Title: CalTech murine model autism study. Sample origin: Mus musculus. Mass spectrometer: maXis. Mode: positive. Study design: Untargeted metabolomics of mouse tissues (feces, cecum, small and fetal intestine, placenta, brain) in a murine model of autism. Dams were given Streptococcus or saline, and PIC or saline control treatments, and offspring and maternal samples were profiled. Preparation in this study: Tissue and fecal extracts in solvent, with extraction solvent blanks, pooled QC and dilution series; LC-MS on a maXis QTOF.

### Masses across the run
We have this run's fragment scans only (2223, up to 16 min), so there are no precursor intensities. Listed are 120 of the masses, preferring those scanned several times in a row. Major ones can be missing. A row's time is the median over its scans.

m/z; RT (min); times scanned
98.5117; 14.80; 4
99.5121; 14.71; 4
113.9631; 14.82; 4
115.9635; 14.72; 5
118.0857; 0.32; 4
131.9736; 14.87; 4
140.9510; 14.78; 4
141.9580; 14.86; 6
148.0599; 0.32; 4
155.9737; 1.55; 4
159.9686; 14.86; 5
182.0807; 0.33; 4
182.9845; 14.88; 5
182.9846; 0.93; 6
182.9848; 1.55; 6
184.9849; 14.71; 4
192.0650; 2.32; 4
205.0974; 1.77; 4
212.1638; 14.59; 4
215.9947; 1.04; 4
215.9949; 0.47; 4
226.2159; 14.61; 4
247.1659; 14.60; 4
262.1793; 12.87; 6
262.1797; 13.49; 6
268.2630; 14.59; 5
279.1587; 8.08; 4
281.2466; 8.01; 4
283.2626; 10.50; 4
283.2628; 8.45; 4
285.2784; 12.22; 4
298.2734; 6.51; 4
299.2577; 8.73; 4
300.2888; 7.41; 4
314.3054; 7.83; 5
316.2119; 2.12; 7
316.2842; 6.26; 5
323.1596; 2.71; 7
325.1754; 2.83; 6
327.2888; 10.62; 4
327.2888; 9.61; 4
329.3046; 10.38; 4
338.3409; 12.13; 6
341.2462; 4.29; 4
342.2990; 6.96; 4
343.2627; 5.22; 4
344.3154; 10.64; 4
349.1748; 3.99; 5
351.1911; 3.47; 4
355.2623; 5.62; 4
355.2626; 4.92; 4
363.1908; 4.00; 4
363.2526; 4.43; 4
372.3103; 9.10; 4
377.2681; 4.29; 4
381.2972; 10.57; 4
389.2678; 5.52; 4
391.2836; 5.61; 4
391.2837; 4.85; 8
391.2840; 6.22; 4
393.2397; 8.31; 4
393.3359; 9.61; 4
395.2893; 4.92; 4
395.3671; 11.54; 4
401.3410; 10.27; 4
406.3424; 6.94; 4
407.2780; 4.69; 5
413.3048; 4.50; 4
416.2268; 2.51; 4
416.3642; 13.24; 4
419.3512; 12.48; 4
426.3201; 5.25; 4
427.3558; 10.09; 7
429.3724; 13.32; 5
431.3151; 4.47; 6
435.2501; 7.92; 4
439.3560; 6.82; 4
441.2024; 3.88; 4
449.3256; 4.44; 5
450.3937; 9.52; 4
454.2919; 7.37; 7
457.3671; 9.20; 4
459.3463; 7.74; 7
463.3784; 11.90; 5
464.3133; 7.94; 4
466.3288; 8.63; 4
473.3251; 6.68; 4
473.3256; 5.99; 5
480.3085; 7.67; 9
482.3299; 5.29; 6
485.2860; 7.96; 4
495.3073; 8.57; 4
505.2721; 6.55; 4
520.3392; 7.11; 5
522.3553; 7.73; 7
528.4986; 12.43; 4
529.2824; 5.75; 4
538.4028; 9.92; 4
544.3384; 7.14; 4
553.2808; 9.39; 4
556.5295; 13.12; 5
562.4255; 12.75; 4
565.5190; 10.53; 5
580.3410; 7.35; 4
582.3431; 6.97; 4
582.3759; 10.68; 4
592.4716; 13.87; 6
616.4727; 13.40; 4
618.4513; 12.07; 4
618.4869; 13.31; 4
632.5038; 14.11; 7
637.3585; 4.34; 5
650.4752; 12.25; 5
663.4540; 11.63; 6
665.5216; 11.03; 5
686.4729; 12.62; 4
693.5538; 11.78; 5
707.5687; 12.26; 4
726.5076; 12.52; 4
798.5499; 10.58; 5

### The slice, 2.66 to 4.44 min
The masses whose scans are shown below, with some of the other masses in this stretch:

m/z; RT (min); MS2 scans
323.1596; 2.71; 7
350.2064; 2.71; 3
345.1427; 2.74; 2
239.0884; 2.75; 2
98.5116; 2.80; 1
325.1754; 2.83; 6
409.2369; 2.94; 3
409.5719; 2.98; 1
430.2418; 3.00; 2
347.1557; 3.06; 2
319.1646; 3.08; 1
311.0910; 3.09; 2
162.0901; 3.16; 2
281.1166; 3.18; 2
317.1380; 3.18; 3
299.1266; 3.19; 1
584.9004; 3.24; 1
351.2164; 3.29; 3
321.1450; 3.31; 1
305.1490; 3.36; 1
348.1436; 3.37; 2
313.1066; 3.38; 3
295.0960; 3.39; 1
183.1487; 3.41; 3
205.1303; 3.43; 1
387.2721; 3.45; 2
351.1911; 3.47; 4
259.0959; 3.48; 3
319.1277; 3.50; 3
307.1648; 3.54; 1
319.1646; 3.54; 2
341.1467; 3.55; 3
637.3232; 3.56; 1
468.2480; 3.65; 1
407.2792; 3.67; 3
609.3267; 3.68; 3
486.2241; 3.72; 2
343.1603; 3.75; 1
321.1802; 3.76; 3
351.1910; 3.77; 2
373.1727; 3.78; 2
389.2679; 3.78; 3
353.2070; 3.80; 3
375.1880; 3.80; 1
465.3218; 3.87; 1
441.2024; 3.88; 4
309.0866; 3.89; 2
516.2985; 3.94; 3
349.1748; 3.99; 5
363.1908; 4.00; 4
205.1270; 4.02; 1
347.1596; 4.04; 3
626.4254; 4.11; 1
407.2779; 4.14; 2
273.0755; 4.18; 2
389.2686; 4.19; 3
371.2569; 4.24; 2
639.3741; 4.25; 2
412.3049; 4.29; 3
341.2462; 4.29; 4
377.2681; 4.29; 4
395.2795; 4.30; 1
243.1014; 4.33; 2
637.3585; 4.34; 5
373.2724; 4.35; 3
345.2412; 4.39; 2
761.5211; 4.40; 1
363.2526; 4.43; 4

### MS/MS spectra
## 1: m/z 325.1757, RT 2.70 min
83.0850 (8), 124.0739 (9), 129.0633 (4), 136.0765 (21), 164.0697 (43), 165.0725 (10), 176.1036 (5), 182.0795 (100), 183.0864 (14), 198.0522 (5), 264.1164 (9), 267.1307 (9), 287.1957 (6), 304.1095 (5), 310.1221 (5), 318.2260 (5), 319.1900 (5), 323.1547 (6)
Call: Ion C16H25N2O5+, likely [M+H]+ of C16H24N2O5; structure open. This scan alone may not settle the call.
Peaks: 83.0850: C6H11+; 164.0697: C9H10NO2+; 182.0795: C9H12NO3+

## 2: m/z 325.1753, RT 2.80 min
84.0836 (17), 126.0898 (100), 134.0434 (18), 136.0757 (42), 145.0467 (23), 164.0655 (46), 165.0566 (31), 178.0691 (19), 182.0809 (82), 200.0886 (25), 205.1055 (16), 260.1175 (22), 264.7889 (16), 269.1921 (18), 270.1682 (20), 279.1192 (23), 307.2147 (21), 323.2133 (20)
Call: Ion formula probably C16H25N2O5+. This scan alone may not settle the call. Some main peaks are unassigned, so the spectrum may be mixed.

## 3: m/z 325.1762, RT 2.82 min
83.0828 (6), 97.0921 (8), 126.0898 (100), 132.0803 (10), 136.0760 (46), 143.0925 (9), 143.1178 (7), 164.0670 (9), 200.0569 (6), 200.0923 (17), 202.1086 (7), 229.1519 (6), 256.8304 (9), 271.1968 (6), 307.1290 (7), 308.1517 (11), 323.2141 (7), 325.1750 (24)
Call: Ion formula probably C16H25N2O5+. This scan alone may not settle the call.

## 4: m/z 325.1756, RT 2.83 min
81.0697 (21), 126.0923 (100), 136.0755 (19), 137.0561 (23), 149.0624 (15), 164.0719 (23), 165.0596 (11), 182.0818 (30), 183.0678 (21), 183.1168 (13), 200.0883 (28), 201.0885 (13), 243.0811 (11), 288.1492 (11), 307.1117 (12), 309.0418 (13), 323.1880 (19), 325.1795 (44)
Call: Ion formula probably C16H25N2O5+. This scan alone may not settle the call.

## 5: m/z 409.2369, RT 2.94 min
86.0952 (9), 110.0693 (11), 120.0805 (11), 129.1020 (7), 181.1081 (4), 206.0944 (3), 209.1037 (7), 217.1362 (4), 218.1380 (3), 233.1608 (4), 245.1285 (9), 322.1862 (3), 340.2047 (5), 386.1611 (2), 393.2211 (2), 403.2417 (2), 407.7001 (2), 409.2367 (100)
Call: Small ions: 129.1020 C6H13N2O+, 120.0805 C8H10N+. Often a marker: 120.0805 (phenylalanine immonium); isomers are possible. Formula: undetermined. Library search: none.

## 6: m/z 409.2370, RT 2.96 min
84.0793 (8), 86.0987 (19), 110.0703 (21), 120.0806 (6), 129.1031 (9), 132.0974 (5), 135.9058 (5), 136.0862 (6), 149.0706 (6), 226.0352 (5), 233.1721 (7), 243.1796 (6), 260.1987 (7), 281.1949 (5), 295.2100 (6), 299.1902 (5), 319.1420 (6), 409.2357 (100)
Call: Small ions: 136.0862 C7H10N3+, 120.0806 C8H10N+, 110.0703 C5H8N3+. Often a marker: 120.0806 (phenylalanine immonium), 110.0703 (histidine immonium); isomers are possible. Formula: undetermined. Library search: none.

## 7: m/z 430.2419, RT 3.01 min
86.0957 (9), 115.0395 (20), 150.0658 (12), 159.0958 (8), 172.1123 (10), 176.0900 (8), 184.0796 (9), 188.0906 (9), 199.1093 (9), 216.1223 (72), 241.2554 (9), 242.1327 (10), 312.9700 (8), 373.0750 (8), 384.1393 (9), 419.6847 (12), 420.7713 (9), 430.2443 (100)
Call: Small ions: 172.1123 C12H14N+, 86.0957 C5H12N+. Formula: undetermined. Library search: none.

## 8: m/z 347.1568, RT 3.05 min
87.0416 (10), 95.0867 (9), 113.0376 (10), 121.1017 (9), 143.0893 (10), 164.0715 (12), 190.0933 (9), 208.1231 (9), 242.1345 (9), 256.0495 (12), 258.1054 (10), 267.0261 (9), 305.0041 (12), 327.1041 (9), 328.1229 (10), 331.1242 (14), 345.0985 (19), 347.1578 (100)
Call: Ion formula probably C16H24N2NaO5+. This ion alone may not settle the call.

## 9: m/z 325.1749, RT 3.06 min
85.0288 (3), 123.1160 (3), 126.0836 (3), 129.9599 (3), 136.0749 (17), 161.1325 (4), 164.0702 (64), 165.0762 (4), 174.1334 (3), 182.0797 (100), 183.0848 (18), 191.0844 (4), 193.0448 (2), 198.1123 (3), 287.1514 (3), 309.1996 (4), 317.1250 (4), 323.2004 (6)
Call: Ion formula probably C16H25N2O5+. This scan alone may not settle the call.
Peaks: 136.0749: C8H10NO+; 164.0702: C9H10NO2+; 182.0797: C9H12NO3+

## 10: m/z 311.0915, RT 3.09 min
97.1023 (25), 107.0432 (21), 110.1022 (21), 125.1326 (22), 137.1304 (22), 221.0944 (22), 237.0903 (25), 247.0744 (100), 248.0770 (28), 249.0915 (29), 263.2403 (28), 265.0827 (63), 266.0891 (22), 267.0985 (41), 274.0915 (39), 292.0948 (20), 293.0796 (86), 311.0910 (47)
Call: Composition C18H15O5+; not identified further.

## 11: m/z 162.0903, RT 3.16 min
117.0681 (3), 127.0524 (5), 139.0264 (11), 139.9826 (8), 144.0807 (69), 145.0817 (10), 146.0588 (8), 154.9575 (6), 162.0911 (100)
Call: Ion C10H12NO+, likely [M+H]+ of C10H11NO; structure open. This scan alone may not settle the call.
Peaks: 144.0807: C10H10N+ loss of H2O; 146.0588: C9H8NO+ loss of CH4; 162.0911: precursor
Ranked candidates for C10H11NO [M+H]+: Indole-3-ethanol, OCCc1c[nH]c2ccccc12 (0.29); 2-(2H-isoindol-5-yl)ethanol, OCCc1ccc2c[nH]cc2c1 (0.03); something else (0.68)

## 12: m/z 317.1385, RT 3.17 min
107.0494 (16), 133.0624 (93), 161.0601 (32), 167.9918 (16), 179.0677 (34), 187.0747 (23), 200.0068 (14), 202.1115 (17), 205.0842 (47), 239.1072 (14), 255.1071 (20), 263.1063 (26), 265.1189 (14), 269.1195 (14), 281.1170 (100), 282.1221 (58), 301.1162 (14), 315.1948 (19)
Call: Ion formula probably C18H21O5+. Some main peaks are unassigned, so the spectrum may be mixed.

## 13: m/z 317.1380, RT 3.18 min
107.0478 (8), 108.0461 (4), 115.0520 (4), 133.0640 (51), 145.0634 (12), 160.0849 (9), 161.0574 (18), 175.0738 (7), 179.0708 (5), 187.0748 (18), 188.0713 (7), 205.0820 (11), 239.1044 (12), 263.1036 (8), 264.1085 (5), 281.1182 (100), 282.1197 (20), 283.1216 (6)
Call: Ion formula probably C18H21O5+. This scan alone may not settle the call.

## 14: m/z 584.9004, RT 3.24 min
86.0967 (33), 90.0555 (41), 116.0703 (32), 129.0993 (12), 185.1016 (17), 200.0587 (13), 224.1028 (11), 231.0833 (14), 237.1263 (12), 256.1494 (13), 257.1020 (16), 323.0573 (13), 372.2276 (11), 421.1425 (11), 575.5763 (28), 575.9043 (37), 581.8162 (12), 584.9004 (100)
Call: Small ions: 116.0703 C5H10NO2+, 86.0967 C5H12N+. Often a marker: 86.0967 (leucine or isoleucine immonium); isomers are possible. Formula: undetermined. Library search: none.

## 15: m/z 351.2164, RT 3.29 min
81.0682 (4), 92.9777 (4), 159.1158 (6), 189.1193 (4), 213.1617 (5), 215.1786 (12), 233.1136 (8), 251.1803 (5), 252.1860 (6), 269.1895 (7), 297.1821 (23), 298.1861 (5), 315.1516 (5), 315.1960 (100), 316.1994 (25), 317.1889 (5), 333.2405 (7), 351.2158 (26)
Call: Ion C20H31O5+, likely [M+H]+ of C20H30O5; structure open.

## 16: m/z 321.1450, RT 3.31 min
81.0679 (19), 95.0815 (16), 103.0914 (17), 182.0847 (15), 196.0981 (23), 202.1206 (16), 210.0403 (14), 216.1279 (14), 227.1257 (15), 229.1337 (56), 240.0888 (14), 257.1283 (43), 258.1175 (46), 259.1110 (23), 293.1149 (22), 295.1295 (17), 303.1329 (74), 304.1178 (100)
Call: Ion formula probably C16H21N2O5+. This scan alone may not settle the call.
Peaks: 196.0981: C13H12N2+•; 229.1337: C14H17N2O+ loss of C2H4O4; 240.0888: C14H12N2O2+•; 257.1283: C15H17N2O2+ loss of CH2O2 + H2O; 303.1329: C16H19N2O4+ loss of H2O; 304.1178: C16H18NO5+ loss of NH3

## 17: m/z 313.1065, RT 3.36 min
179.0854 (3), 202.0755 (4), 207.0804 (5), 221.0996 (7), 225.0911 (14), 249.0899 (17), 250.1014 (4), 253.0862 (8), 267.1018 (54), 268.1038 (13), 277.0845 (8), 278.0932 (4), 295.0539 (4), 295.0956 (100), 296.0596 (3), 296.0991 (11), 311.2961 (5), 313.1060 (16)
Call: Composition C18H17O5+; not identified further.
Peaks: 207.0804: C15H11O+; 225.0911: C15H13O2+ loss of C3H4O3; 249.0899: C17H13O2+ loss of CH2O2 + H2O; 253.0862: C16H13O3+ loss of C2H4O2; 267.1018: C17H15O3+ loss of CH2O2; 277.0845: C18H13O3+ loss of 2 H2O; 295.0956: C18H15O4+ loss of H2O; 313.1060: precursor

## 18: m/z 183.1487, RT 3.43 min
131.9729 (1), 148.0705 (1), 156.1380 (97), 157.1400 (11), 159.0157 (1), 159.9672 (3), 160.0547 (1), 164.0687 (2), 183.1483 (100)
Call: Ion C10H19N2O+, likely [M+H]+ of C10H18N2O; structure open.
Peaks: 156.1380: C9H18NO+ loss of HCN; 183.1483: precursor

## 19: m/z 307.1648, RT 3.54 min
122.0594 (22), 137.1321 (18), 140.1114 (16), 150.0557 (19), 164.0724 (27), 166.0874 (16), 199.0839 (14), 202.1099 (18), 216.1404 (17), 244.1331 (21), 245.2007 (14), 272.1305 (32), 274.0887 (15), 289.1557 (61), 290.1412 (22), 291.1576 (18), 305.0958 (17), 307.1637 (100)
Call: Ion formula probably C16H23N2O4+.

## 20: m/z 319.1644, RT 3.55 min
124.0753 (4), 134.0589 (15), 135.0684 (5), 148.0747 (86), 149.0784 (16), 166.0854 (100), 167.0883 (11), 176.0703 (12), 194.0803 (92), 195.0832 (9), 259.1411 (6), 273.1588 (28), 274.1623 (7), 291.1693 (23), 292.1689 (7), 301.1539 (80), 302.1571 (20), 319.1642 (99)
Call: Composition C17H23N2O4+; not identified further.
Peaks: 124.0753: C7H10NO+; 134.0589: C8H8NO+; 148.0747: C9H10NO+; 166.0854: C9H12NO2+; 176.0703: C10H10NO2+; 194.0803: C10H12NO3+; 273.1588: C16H21N2O2+ loss of CH2O2; 291.1693: C16H23N2O3+ loss of CO; 301.1539: C17H21N2O3+ loss of H2O; 319.1642: precursor

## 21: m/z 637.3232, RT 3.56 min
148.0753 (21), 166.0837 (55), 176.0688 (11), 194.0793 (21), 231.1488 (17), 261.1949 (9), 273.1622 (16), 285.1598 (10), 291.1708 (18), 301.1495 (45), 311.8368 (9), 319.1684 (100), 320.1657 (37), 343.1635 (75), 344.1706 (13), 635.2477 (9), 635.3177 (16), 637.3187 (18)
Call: Ion formula probably C34H45N4O8+. This ion alone may not settle the call.
Peaks: 148.0753: C9H10NO+; 176.0688: C8H8N4O+•; 194.0793: C8H10N4O2+•; 231.1488: C14H19N2O+; 261.1949: C16H25N2O+; 273.1622: C21H21+; 285.1598: C17H21N2O2+; 291.1708: C19H21N3+•; 301.1495: C12H21N4O5+; 319.1684: C22H23O2+; 343.1635: C19H23N2O4+; 344.1706: C16H26NO7+; 637.3187: precursor

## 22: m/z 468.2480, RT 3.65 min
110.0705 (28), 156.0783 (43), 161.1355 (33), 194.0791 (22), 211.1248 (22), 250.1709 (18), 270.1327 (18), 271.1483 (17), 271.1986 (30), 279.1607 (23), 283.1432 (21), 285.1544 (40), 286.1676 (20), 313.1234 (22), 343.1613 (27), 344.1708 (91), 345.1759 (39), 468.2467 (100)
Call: Small ions: 110.0705 C5H8N3+. Often a marker: 110.0705 (histidine immonium); isomers are possible. Formula: undetermined. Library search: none.

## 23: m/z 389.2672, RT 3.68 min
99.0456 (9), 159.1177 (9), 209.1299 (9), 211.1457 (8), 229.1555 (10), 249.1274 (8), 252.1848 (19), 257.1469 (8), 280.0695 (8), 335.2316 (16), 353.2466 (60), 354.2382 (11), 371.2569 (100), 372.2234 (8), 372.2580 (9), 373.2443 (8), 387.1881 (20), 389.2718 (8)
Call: Composition C24H37O4+; not identified further. Likely class: Steroids and steroid derivatives.
Peaks: 353.2466: C24H33O2+ loss of 2 H2O; 371.2569: C24H35O3+ loss of H2O

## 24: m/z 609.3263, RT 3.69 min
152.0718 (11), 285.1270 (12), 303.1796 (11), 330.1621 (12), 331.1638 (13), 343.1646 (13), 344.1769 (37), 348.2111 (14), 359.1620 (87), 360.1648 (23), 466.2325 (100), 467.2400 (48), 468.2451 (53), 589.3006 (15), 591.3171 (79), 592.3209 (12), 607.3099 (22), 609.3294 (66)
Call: Ion C33H45N4O7+, likely [M+H]+ of C33H44N4O7; structure open. Likely class: Tetrapyrroles and derivatives.
Peaks: 285.1270: C21H17O+; 331.1638: C18H23N2O4+; 343.1646: C19H23N2O4+; 344.1769: C24H24O2+•; 348.2111: C15H30N3O6+; 359.1620: C24H23O3+; 466.2325: C26H32N3O5+; 467.2400: C28H35O6+; 591.3171: C33H43N4O6+ loss of H2O; 609.3294: precursor

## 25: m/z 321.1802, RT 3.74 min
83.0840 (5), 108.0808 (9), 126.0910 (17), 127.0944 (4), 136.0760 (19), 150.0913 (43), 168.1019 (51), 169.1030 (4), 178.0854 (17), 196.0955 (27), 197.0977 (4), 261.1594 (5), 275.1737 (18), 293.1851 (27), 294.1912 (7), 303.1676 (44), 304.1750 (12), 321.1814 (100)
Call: Ion C17H25N2O4+, likely [M+H]+ of C17H24N2O4; structure open.
Peaks: 108.0808: C7H10N+; 126.0910: C7H12NO+; 136.0760: C8H10NO+; 150.0913: C9H12NO+; 168.1019: C9H14NO2+; 178.0854: C10H12NO2+; 196.0955: C10H14NO3+; 261.1594: C15H21N2O2+ loss of C2H4O2; 275.1737: C16H23N2O2+ loss of CH2O2; 293.1851: C16H25N2O3+ loss of CO; 303.1676: C17H23N2O3+ loss of H2O; 321.1814: precursor

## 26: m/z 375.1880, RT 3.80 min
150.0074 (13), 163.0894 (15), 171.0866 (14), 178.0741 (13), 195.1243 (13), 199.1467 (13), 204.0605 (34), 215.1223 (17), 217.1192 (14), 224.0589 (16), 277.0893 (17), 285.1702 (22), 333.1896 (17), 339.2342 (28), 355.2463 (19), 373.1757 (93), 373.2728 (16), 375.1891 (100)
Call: Ion formula probably C18H28N2NaO5+. This ion alone may not settle the call.

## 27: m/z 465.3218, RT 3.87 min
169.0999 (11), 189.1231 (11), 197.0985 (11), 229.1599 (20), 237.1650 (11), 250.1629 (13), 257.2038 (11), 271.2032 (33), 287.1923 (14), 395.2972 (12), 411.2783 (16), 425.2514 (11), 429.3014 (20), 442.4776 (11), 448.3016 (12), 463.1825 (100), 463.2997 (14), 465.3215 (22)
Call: Losses from the precursor: 2 H2O to 429.3014. Small ions: 169.0999 C13H13+. Formula: undetermined. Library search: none.

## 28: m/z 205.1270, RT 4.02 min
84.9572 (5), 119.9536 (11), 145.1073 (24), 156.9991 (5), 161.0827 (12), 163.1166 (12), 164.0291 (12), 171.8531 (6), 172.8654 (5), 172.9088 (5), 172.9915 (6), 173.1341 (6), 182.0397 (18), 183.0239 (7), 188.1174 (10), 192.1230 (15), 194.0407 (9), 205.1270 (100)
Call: Losses from the precursor: C2H2O to 163.1166. Small ions: 145.1073 C5H13N4O+. Formula: undetermined. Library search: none.

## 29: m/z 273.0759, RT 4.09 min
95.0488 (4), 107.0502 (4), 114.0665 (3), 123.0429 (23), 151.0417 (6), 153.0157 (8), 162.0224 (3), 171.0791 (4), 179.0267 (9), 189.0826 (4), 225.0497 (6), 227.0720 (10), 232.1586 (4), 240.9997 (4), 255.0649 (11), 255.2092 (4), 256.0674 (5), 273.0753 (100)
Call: Composition C15H13O5+; not identified further.

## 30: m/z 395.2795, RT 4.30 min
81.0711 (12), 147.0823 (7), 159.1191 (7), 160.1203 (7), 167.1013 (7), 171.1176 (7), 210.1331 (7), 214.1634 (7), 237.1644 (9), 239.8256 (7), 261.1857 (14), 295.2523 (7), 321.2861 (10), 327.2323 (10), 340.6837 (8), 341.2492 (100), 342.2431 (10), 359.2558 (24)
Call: Formula: undetermined. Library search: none.

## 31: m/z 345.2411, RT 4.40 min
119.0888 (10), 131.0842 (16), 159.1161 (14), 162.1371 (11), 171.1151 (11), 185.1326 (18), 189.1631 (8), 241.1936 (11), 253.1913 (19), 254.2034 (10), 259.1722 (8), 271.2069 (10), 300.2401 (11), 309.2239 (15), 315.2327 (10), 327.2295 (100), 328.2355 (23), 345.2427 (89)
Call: Composition C22H33O3+; not identified further.
Peaks: 131.0842: C10H11+; 159.1161: C12H15+; 185.1326: C14H17+; 189.1631: C14H21+; 241.1936: C18H25+; 327.2295: C22H31O2+ loss of H2O; 345.2427: precursor

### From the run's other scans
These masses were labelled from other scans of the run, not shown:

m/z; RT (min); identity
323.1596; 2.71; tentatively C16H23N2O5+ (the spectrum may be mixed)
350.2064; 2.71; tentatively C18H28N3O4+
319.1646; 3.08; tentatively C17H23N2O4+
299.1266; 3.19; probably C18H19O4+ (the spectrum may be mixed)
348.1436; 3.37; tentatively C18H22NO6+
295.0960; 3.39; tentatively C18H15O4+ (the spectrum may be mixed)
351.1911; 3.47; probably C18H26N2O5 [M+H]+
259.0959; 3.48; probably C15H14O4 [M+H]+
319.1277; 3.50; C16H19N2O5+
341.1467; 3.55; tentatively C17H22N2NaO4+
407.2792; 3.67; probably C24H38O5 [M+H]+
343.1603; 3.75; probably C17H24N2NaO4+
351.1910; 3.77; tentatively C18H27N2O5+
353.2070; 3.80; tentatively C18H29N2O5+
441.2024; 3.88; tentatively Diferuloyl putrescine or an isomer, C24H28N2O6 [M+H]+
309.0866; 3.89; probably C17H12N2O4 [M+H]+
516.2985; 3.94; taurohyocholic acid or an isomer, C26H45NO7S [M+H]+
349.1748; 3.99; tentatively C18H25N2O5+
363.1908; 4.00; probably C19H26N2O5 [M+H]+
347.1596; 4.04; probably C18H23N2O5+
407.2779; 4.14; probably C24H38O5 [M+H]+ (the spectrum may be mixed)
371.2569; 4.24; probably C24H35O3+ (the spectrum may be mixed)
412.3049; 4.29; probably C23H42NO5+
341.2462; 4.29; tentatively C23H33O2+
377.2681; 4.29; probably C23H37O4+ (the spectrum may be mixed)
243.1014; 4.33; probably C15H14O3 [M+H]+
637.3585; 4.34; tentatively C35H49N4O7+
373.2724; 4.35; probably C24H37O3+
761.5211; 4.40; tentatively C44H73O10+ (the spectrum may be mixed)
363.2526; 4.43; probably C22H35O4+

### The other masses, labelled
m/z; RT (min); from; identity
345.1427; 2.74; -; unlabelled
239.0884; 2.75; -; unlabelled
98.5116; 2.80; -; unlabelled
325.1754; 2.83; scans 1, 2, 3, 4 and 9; probably C16H24N2O5 [M+H]+
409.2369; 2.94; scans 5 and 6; unlabelled
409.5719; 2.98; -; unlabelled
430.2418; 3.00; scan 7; unlabelled
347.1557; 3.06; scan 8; tentatively C16H24N2NaO5+
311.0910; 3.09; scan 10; probably C18H15O5+
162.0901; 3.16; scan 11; probably C10H11NO [M+H]+
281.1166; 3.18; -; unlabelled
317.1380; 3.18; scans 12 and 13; tentatively C18H21O5+ (the spectrum may be mixed)
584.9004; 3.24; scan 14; unlabelled
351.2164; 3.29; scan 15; probably C20H30O5 [M+H]+
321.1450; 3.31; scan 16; tentatively C16H21N2O5+
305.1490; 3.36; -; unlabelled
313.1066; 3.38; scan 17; C18H17O5+
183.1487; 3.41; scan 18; probably C10H18N2O [M+H]+
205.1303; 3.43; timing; probably [M+Na]+ of the molecule that gives 183.1487 (C10H18N2O)
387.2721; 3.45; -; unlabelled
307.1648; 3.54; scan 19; tentatively C16H23N2O4+
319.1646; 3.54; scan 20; C17H23N2O4+
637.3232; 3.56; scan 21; tentatively C34H45N4O8+
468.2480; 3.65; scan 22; unlabelled
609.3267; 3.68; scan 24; probably C33H44N4O7 [M+H]+
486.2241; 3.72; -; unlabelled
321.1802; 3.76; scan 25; probably C17H24N2O4 [M+H]+
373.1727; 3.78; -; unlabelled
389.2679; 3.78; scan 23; C24H37O4+
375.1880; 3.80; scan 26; tentatively C18H28N2NaO5+
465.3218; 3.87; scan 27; unlabelled
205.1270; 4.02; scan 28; unlabelled
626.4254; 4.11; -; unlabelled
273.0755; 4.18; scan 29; probably C15H13O5+
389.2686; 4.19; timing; probably [M+H-H2O]+ of the molecule that gives 407.2779 (C24H38O5)
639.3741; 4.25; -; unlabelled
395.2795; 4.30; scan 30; unlabelled
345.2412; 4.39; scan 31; C22H33O3+

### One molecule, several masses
- At 3.41 min, 2 masses probably come from one molecule, C10H18N2O: 183.1487 [M+H]+ and 205.1303 [M+Na]+.
- At 4.14 min, 2 masses probably come from one molecule, C24H38O5: 407.2779 [M+H]+ and 389.2686 [M+H-H2O]+.